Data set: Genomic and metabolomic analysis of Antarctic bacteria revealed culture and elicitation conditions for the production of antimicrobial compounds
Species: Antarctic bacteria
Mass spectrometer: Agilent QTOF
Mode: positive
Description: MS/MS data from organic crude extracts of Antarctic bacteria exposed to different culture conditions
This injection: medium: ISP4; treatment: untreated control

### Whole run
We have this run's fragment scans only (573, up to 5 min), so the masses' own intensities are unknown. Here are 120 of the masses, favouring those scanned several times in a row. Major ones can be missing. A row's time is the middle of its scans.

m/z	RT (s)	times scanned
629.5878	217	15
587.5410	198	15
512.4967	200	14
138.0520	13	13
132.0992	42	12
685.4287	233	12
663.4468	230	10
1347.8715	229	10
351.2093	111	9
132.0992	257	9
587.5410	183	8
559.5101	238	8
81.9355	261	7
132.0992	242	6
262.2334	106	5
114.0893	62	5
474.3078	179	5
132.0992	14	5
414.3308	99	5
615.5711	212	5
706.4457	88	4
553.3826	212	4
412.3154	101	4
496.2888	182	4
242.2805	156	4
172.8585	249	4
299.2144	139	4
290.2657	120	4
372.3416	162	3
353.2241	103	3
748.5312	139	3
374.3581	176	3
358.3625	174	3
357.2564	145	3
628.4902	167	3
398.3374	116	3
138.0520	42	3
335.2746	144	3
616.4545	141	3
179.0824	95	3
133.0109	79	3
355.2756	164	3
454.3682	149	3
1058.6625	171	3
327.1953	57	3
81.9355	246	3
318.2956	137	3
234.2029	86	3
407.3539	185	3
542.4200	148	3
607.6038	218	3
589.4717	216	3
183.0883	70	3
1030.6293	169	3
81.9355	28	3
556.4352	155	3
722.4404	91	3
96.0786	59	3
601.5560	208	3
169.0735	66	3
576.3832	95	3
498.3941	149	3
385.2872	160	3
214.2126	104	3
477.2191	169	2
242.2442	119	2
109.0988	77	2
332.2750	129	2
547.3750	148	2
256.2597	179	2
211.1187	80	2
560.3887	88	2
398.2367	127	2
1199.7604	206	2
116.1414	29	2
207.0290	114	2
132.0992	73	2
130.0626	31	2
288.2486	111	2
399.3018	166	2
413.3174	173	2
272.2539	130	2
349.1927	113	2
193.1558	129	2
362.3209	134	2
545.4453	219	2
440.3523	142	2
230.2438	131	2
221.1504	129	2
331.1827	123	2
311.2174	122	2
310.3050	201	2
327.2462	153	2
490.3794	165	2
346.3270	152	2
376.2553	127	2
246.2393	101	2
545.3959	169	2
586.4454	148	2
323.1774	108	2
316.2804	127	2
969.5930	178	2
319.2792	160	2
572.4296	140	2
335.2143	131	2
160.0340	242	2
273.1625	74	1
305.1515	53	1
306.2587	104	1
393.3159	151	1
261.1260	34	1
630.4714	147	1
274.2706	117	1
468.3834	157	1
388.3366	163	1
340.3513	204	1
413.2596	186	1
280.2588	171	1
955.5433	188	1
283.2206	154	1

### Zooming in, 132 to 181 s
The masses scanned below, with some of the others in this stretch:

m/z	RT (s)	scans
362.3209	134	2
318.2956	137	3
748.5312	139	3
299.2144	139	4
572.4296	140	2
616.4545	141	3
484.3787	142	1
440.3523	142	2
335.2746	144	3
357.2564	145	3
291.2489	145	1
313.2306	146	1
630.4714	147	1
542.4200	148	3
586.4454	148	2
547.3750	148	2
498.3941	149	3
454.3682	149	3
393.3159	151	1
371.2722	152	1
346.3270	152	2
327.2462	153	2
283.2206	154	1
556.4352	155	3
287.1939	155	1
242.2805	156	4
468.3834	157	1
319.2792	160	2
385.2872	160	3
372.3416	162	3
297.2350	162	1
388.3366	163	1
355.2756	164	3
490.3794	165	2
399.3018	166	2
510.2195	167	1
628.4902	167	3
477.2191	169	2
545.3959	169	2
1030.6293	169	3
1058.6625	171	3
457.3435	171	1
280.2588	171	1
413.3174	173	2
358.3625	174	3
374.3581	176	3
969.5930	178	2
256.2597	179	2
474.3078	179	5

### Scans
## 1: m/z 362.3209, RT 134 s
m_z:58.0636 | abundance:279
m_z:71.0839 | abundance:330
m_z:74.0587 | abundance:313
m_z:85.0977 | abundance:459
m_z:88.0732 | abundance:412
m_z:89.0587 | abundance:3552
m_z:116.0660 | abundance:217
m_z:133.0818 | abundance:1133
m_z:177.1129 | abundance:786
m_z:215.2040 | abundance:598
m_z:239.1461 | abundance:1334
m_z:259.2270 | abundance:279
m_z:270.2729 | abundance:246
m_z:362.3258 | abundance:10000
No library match. No confident formula. Low-mass fragments fit 89.0587 C4H9O2+, 74.0587 C3H8NO+, 71.0839 C5H11+, 58.0636 C3H8N+. Often a marker: 89.0587 (polyethylene glycol unit); isomers are possible.

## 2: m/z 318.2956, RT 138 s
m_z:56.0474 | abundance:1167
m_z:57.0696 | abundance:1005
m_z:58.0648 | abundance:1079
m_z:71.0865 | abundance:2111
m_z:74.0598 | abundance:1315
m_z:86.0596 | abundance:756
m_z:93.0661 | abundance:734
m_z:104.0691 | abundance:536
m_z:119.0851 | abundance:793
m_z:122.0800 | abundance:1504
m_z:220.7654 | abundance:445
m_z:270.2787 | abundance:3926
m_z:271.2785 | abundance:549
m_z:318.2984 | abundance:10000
Best ion formula, uncertain: C18H40NO3+. This scan alone may not settle the call.
Peak formulas, by exact mass:
57.0696 C4H9+
58.0648 C3H8N+
71.0865 C5H11+
74.0598 C3H8NO+
86.0596 C4H8NO+
104.0691 C4H10NO2+
119.0851 C9H11+
122.0800 C4H12NO3+
270.2787 C17H36NO+ (loss of CH4O2)
318.2984 C18H40NO3+ (precursor)

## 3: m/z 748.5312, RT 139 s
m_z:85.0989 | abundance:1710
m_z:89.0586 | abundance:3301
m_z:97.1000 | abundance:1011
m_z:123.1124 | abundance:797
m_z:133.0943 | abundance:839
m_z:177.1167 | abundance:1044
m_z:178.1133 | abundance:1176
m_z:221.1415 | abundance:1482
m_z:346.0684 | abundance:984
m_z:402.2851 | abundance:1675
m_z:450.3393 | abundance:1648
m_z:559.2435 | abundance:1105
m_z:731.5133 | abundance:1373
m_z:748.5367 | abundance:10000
Best ion formula, uncertain: C36H78NO14+. This scan alone may not settle the call.

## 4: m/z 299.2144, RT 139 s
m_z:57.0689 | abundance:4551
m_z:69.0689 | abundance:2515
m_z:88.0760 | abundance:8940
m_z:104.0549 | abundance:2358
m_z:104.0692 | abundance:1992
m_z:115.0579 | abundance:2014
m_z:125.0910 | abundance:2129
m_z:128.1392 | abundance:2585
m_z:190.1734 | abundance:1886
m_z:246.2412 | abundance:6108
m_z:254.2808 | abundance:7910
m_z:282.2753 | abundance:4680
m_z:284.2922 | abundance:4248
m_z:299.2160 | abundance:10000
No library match. No confident formula. Low-mass fragments fit 88.0760 C4H10NO+, 69.0689 C5H9+, 57.0689 C4H9+.

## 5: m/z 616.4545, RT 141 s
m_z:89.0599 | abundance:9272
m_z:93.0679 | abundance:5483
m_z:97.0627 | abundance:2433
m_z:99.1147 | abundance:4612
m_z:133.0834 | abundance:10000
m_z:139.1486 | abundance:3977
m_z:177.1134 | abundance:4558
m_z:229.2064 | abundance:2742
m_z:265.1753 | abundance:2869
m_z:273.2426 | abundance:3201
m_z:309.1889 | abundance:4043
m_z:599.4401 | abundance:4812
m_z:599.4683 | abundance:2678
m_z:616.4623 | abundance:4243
Ion formula C30H66NO11+; adduct and structure open. This scan alone may not settle the call.
Peak formulas, by exact mass:
89.0599 C4H9O2+
93.0679 C7H9+
139.1486 C10H19+
273.2426 C16H33O3+
309.1889 C14H29O7+
599.4401 C30H63O11+ (loss of NH3)
616.4623 C30H66NO11+ (precursor)

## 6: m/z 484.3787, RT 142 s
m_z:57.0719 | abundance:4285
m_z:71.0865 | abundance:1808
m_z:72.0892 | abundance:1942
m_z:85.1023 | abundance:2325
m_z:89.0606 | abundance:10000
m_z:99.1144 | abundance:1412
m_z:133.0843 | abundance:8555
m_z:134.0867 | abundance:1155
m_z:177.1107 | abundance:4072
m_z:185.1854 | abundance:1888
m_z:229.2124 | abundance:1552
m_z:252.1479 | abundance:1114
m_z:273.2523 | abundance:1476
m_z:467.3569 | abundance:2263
Tentatively CCCCCCCCCCOCCOCCOCCOCCOCCOCCOCCO or a related isomer (C24H50O8, [M+NH4]+).
Peak formulas, by exact mass:
71.0865 C5H11+
85.1023 C6H13+
89.0606 C4H9O2+
133.0843 C6H13O3+
177.1107 C8H17O4+
467.3569 C24H51O8+ (loss of NH3)

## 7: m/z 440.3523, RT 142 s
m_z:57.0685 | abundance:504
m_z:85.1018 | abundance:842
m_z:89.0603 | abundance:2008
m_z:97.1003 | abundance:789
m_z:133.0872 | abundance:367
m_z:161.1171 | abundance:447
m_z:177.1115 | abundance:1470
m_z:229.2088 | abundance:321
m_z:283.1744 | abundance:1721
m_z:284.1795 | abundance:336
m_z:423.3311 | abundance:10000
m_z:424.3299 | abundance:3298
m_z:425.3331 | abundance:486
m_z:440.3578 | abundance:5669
Tentatively CCCCCCCCCCOCCOCCOCCOCCOCCOCCO or a related isomer (C22H46O7, [M+NH4]+).
Peak formulas, by exact mass:
57.0685 C4H9+
85.1018 C6H13+
89.0603 C4H9O2+
97.1003 C7H13+
161.1171 C8H17O3+
177.1115 C8H17O4+
283.1744 C12H27O7+
423.3311 C22H47O7+ (loss of NH3)
440.3578 C22H50NO7+ (precursor)

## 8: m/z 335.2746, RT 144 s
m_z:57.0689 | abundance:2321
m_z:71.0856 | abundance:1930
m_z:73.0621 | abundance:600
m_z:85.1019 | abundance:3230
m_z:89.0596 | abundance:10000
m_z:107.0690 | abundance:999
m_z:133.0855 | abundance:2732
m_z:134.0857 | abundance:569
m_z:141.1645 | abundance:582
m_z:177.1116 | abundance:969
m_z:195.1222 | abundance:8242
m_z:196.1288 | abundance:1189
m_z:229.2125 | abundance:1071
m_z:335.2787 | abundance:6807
Tentatively 2-[2-[2-(2-decoxyethoxy)ethoxy]ethoxy]ethanol, CCCCCCCCCCOCCOCCOCCOCCO or a related isomer (C18H38O5, [M+H]+).
Peak formulas, by exact mass:
57.0689 C4H9+
71.0856 C5H11+
85.1019 C6H13+
107.0690 C4H11O3+
141.1645 C10H21+
195.1222 C8H19O5+
335.2787 C18H39O5+ (precursor)

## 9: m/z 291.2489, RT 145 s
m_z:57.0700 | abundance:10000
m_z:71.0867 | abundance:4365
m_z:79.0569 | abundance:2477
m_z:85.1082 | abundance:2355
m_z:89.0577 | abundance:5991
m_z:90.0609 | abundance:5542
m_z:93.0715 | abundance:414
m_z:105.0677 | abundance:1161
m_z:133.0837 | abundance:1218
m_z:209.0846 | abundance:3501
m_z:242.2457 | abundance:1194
Ion formula C16H35O4+; adduct and structure open. This scan alone may not settle the call. Much of the strong signal is not assigned to this ion.

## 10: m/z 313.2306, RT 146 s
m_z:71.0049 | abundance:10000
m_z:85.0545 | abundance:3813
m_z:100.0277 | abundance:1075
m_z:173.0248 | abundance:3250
Best ion formula, uncertain: C16H34NaO4+. Another ion of the same compound would help confirm this.

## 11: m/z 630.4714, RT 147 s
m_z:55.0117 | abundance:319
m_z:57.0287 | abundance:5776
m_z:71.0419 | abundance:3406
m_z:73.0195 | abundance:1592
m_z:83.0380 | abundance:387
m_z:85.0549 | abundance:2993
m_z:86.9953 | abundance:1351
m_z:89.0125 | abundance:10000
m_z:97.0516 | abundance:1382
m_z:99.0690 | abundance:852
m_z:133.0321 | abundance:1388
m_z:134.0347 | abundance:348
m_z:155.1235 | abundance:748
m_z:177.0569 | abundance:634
Best ion formula, uncertain: C31H68NO11+. This scan alone may not settle the call. Much of the strong signal is not assigned to this ion.

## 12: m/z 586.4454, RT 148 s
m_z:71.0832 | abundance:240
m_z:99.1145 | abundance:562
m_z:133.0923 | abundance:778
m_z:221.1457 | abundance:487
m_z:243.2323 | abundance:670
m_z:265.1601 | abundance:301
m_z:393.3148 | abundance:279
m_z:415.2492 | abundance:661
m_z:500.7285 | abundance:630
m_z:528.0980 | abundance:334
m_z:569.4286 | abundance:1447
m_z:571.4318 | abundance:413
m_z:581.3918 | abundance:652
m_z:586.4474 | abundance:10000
Ion formula C29H64NO10+; adduct and structure open. This scan alone may not settle the call.

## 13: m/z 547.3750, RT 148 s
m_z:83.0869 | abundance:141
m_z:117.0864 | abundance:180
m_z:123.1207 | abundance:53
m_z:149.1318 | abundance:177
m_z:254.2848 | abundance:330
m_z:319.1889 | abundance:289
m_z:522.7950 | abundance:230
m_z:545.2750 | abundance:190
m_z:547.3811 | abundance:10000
Ion formula C27H56NaO9+; adduct and structure open. Another ion of the same compound would help confirm this.

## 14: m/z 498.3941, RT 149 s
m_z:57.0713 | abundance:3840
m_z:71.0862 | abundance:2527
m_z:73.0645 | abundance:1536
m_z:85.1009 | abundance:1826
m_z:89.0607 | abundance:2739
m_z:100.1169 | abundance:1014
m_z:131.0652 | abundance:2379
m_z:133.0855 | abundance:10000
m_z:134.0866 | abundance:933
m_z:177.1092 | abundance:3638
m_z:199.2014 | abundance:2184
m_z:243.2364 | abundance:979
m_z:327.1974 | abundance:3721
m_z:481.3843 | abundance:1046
Best ion formula, uncertain: C32H52NO3+.
Peak formulas, by exact mass:
57.0713 C4H9+
71.0862 C5H11+
73.0645 C4H9O+
85.1009 C6H13+
327.1974 C21H27O3+

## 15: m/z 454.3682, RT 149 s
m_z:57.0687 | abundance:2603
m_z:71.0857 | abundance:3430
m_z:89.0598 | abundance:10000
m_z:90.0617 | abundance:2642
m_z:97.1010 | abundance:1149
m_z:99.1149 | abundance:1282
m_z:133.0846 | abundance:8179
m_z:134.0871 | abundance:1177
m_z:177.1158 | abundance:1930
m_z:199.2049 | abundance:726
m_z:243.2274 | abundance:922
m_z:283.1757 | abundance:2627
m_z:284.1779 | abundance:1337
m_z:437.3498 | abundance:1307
Ion C23H52NO7+, likely [M+NH4]+ of C23H48O7; structure open. Likely class: Organooxygen compounds. This scan alone may not settle the call.
Chance of each structure for C23H48O7 [M+NH4]+:
CCCCCCCCCCCOCCOCCOCCOCCOCCOCCO: 19%
not listed: 81%
Peak formulas, by exact mass:
57.0687 C4H9+
71.0857 C5H11+
89.0598 C4H9O2+
97.1010 C7H13+
99.1149 C7H15+
133.0846 C6H13O3+
199.2049 C13H27O+
283.1757 C12H27O7+
437.3498 C23H49O7+ (loss of NH3)

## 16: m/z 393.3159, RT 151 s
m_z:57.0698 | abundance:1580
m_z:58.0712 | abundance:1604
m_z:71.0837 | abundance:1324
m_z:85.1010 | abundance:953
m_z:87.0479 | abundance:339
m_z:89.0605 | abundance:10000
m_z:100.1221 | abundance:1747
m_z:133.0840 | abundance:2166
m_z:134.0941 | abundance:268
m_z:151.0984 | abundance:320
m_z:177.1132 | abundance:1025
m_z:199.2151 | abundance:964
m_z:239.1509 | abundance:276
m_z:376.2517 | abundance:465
Ion C21H45O6+, likely [M+H]+ of C21H44O6; structure open. Likely class: Organooxygen compounds. This scan alone may not settle the call.
Chance of each structure for C21H44O6 [M+H]+:
2-[2-[2-[2-(2-undecoxyethoxy)ethoxy]ethoxy]ethoxy]ethanol, CCCCCCCCCCCOCCOCCOCCOCCOCCO: 44%
CCCCCCCCCCOCCOCCOCCOCCOCCOC: 4%
CCCCCCC(C)CCCOCCOCCOCCOCCOCCO: 3%
not listed: 49%
Peak formulas, by exact mass:
57.0698 C4H9+
71.0837 C5H11+
85.1010 C6H13+

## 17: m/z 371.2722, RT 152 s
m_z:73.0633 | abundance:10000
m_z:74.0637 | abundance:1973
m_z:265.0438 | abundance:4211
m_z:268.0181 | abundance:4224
Ion formula C19H40NaO5+; adduct and structure open. Another ion of the same compound would help confirm this.

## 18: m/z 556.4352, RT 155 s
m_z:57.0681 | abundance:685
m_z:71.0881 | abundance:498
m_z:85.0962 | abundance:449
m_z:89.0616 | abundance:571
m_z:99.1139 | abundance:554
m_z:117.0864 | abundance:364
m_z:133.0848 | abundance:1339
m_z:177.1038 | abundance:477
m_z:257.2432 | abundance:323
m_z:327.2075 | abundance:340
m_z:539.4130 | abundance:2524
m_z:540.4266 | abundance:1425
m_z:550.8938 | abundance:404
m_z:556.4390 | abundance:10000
Best ion formula, uncertain: C28H62NO9+.

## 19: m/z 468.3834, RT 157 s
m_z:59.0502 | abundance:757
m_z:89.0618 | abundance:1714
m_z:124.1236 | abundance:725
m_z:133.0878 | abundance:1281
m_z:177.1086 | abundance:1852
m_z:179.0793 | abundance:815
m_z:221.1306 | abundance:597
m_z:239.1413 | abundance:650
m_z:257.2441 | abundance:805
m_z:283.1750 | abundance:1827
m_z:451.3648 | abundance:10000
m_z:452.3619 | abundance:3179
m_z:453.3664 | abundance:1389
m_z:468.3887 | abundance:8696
Ion C24H54NO7+, likely [M+NH4]+ of C24H50O7; structure open.
Chance of each structure for C24H50O7 [M+NH4]+:
Hexaethylene glycol monododecyl ether, CCCCCCCCCCCCOCCOCCOCCOCCOCCOCCO: 48%
not listed: 52%
Peak formulas, by exact mass:
59.0502 C3H7O+
257.2441 C16H33O2+
283.1750 C12H27O7+
451.3648 C24H51O7+ (loss of NH3)
468.3887 C24H54NO7+ (precursor)

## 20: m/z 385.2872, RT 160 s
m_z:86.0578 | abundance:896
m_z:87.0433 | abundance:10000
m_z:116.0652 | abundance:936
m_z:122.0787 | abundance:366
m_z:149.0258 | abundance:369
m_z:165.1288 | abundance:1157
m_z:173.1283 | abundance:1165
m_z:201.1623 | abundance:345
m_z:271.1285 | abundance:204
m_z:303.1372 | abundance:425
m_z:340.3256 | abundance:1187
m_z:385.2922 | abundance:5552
Tentatively 3,6,9,12-Tetraoxatetracosan-1-ol, CCCCCCCCCCCCOCCOCCOCCOCCO or a related isomer (C20H42O5, [M+Na]+). Another ion of the same compound would help confirm this.
Peak formulas, by exact mass:
87.0433 C4H7O2+
385.2922 C20H42NaO5+ (precursor)

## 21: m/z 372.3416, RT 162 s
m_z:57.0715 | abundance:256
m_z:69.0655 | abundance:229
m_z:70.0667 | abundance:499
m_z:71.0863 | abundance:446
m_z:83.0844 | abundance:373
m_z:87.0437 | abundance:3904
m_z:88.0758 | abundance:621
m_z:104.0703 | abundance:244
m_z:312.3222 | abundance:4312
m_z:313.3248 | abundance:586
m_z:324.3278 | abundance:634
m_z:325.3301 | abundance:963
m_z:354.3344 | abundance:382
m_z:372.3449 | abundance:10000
Best ion formula, uncertain: C22H46NO3+.
Peak formulas, by exact mass:
71.0863 C5H11+
83.0844 C6H11+
87.0437 C4H7O2+
88.0758 C4H10NO+
104.0703 C4H10NO2+
312.3222 C20H42NO+ (loss of C2H4O2)
324.3278 C21H42NO+ (loss of CH4O2)
354.3344 C22H44NO2+ (loss of H2O)
372.3449 C22H46NO3+ (precursor)

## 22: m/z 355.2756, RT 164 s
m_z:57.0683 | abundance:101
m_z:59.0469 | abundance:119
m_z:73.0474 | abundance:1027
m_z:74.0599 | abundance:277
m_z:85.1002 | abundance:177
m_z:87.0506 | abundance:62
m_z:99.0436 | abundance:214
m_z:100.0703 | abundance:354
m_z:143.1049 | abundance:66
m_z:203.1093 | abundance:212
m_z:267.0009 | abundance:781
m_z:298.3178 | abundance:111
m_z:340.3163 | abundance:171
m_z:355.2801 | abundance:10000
Reads as siloxane background ion. This scan alone may not settle the call.

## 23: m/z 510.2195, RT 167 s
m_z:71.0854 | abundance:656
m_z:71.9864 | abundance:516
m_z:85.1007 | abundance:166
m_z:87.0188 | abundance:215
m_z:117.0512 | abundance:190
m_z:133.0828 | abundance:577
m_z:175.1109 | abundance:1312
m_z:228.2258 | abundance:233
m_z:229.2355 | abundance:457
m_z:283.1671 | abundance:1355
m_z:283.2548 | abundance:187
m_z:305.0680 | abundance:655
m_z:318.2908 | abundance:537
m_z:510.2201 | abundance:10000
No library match. No confident formula. Low-mass fragments fit 85.1007 C6H13+, 71.0854 C5H11+.

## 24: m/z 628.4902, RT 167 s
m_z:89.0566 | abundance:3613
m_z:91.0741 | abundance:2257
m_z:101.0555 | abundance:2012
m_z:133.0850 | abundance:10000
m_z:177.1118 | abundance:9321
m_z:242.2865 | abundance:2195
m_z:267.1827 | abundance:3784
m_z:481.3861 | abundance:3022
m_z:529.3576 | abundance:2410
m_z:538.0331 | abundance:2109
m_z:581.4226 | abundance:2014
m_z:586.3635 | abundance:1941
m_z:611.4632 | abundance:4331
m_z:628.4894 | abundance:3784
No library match. No confident formula. Precursor loses NH3 to 611.4632. Low-mass fragments fit 91.0741 C4H11O2+.

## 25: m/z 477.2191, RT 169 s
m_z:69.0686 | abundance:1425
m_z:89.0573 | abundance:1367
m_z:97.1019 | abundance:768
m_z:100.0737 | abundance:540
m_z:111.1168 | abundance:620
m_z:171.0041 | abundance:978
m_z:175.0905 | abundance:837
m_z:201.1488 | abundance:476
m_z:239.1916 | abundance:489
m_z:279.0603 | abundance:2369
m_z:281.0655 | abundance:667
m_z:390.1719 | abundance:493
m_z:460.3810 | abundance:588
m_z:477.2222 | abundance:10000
Ion formula C27H34NaO6+; adduct and structure open. This scan alone may not settle the call.

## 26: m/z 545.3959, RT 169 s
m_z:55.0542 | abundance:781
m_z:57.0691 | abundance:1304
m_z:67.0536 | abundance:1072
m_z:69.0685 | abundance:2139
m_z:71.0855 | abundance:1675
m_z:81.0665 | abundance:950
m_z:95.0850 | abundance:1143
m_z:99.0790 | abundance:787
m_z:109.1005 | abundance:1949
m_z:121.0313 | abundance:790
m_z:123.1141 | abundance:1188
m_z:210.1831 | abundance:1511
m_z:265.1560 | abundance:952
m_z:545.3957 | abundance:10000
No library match. No confident formula. Low-mass fragments fit 71.0855 C5H11+, 69.0685 C5H9+, 57.0691 C4H9+, 55.0542 C4H7+.

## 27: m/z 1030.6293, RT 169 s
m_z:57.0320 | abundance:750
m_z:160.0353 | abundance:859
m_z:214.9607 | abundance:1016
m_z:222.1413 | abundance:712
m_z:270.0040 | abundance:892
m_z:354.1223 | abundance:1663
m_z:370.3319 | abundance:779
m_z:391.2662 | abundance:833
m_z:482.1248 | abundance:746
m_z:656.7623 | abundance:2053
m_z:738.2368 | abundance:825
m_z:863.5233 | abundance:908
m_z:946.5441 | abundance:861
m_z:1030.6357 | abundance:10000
Best ion formula, uncertain: C51H89N7NaO13+. This scan alone may not settle the call.
Peak formulas, by exact mass:
222.1413 C7H17N7Na+
370.3319 C22H44NO3+
946.5441 C45H77N7NaO13+ (loss of C6H12)
1030.6357 C51H89N7NaO13+ (precursor)

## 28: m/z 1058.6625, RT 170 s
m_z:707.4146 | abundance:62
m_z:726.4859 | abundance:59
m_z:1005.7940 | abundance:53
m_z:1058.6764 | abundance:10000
Tentatively Surfactin C, CC(C)CCCCCCCCCC1CC(O)=NC(CCC(=O)O)C(O)=NC(CC(C)C)C(O)=NC(CC(C)C)C(O)=NC(C(C)C)C(O)=NC(CC(=O)O)C(O)=NC(CC(C)C)C(O)=NC(CC(C)C)C(=O)O1 or a related isomer (C53H93N7O13, [M+Na]+). This scan alone may not settle the call.

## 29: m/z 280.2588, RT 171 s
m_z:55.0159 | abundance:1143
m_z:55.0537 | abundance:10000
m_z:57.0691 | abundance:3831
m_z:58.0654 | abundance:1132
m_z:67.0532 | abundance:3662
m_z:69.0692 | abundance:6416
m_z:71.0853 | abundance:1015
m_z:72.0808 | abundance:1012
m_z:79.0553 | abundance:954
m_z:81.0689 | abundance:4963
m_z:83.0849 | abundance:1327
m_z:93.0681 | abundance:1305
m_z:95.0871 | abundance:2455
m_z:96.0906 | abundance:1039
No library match. No confident formula. Low-mass fragments fit 79.0553 C6H7+, 72.0808 C4H10N+, 71.0853 C5H11+, 69.0692 C5H9+, 58.0654 C3H8N+, 57.0691 C4H9+, 55.0537 C4H7+.

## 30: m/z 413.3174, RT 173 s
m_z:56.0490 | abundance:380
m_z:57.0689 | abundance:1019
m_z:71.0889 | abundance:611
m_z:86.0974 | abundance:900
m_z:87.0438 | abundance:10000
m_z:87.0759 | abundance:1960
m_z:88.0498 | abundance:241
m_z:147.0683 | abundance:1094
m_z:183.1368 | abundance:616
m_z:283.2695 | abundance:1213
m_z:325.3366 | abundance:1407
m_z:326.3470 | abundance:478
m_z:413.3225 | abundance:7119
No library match. No confident formula. Low-mass fragments fit 87.0438 C4H7O2+, 86.0974 C5H12N+, 57.0689 C4H9+.

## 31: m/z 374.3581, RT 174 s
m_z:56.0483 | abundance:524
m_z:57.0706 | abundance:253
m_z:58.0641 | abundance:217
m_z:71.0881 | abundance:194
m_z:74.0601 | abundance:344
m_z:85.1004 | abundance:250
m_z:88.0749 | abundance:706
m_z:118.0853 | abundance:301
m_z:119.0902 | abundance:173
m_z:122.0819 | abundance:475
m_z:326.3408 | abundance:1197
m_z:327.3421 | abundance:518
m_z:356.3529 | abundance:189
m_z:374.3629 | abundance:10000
Tentatively N,N-bis(2-hydroxyethyl)octadecan-1-amine oxide, CCCCCCCCCCCCCCCCCC[N+]([O-])(CCO)CCO or a related isomer (C22H47NO3, [M+H]+).
Peak formulas, by exact mass:
56.0483 C3H6N+
57.0706 C4H9+
58.0641 C3H8N+
74.0601 C3H8NO+
85.1004 C6H13+
88.0749 C4H10NO+
118.0853 C5H12NO2+
122.0819 C4H12NO3+
326.3408 C21H44NO+ (loss of CH4O2)
356.3529 C22H46NO2+ (loss of H2O)
374.3629 C22H48NO3+ (precursor)

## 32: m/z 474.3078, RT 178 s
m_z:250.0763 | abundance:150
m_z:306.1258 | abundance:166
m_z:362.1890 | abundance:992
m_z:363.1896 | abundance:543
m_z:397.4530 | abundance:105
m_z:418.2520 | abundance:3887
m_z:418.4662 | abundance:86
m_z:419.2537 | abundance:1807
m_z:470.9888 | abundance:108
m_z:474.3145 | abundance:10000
Best ion formula, uncertain: C28H45NO3P+.
Chance of each structure for C28H44NO3P [M+H]+:
CC(C)(C)c1ccc(OP(N)(=O)Oc2ccc(C(C)(C)C)cc2C(C)(C)C)c(C(C)(C)C)c1 (in silico): 13%
not listed: 87%
Peak formulas, by exact mass:
306.1258 C16H21NO3P+
362.1890 C20H29NO3P+
418.2520 C24H37NO3P+ (loss of C4H8)
474.3145 C28H45NO3P+ (precursor)

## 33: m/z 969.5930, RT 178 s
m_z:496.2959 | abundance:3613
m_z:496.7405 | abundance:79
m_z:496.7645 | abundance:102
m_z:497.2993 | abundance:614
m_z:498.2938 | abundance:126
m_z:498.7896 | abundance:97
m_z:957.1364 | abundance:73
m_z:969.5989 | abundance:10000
Best ion formula, uncertain: C56H88N2NaO6P2+. Another ion of the same compound would help confirm this.

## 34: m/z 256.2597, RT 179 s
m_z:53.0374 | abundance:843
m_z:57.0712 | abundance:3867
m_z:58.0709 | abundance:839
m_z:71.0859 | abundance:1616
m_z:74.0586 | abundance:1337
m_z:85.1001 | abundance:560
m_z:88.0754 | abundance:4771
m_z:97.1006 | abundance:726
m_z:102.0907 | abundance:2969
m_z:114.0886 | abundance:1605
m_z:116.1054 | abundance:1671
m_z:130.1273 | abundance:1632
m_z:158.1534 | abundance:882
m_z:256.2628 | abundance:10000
Tentatively Palmitamide, CCCCCCCCCCCCCCCC(N)=O or a related isomer (C16H33NO, [M+H]+).
Chance of each structure for C16H33NO [M+H]+:
Palmitamide, CCCCCCCCCCCCCCCC(N)=O: 23%
not listed: 77%
Peak formulas, by exact mass:
53.0374 C4H5+
57.0712 C4H9+
71.0859 C5H11+
74.0586 C3H8NO+
85.1001 C6H13+
88.0754 C4H10NO+
97.1006 C7H13+
102.0907 C5H12NO+
116.1054 C6H14NO+
158.1534 C9H20NO+ (loss of C7H14)
256.2628 C16H34NO+ (precursor)

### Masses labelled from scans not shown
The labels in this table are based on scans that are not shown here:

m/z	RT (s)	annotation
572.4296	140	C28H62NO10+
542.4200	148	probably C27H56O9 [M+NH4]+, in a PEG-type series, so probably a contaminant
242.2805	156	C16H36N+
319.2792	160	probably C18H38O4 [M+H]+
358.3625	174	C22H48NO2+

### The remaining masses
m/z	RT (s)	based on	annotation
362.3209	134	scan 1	unknown
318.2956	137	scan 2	tentatively C18H40NO3+
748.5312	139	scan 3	tentatively C36H78NO14+
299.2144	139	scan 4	unknown
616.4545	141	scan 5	probably C30H66NO11+
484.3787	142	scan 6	tentatively CCCCCCCCCCOCCOCCOCCOCCOCCOCCOCCO or an isomer, C24H50O8 [M+NH4]+, usually a lab contaminant
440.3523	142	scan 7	tentatively CCCCCCCCCCOCCOCCOCCOCCOCCOCCO or an isomer, C22H46O7 [M+NH4]+, usually a lab contaminant
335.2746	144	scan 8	tentatively 2-[2-[2-(2-decoxyethoxy)ethoxy]ethoxy]ethanol or an isomer, C18H38O5 [M+H]+, usually a lab contaminant
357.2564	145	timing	probably [M+Na]+ of the molecule that gives 335.2746 (C18H38O5), usually a lab contaminant
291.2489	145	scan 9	probably C16H35O4+ (the spectrum may be mixed)
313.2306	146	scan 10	tentatively C16H34NaO4+
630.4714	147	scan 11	tentatively C31H68NO11+ (the spectrum may be mixed), in a PEG-type series, so probably a contaminant
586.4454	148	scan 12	probably C29H64NO10+, in a PEG-type series, so probably a contaminant
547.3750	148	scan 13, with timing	probably [M+Na]+ of the molecule that gives 542.4200 (C27H56O9), in a PEG-type series, so probably a contaminant
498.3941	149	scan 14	tentatively C32H52NO3+, in a PEG-type series, so probably a contaminant
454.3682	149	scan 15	probably C23H48O7 [M+NH4]+, in a PEG-type series, so probably a contaminant
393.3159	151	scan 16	probably C21H44O6 [M+H]+
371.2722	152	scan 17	probably C19H40NaO5+
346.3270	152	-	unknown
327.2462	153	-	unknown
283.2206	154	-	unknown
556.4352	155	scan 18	tentatively C28H62NO9+
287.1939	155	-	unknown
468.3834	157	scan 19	probably C24H50O7 [M+NH4]+
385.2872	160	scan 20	tentatively 3,6,9,12-Tetraoxatetracosan-1-ol or an isomer, C20H42O5 [M+Na]+, usually a lab contaminant
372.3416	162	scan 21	tentatively C22H46NO3+
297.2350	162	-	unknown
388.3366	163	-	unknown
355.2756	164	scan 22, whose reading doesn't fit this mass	unknown
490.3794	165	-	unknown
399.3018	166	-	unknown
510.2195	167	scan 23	unknown
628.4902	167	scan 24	unknown
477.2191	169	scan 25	probably C27H34NaO6+
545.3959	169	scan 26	unknown
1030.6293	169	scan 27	tentatively C51H89N7NaO13+
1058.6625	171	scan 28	tentatively Surfactin C or an isomer, C53H93N7O13 [M+Na]+
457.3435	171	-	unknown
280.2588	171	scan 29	unknown
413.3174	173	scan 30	unknown
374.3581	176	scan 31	tentatively N,N-bis(2-hydroxyethyl)octadecan-1-amine oxide or an isomer, C22H47NO3 [M+H]+, usually a lab contaminant
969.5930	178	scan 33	tentatively C56H88N2NaO6P2+
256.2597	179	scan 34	tentatively Palmitamide or an isomer, C16H33NO [M+H]+, usually a lab contaminant
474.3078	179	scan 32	tentatively C28H45NO3P+

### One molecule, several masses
- At 144 s, 2 masses probably come from one molecule, tentatively 2-[2-[2-(2-decoxyethoxy)ethoxy]ethoxy]ethanol or an isomer (C18H38O5), usually a lab contaminant: 335.2746 [M+H]+ and 357.2564 [M+Na]+.
- At 148 s, 2 masses probably come from one molecule, C27H56O9, in a PEG-type series, so probably a contaminant: 542.4200 [M+NH4]+ and 547.3750 [M+Na]+.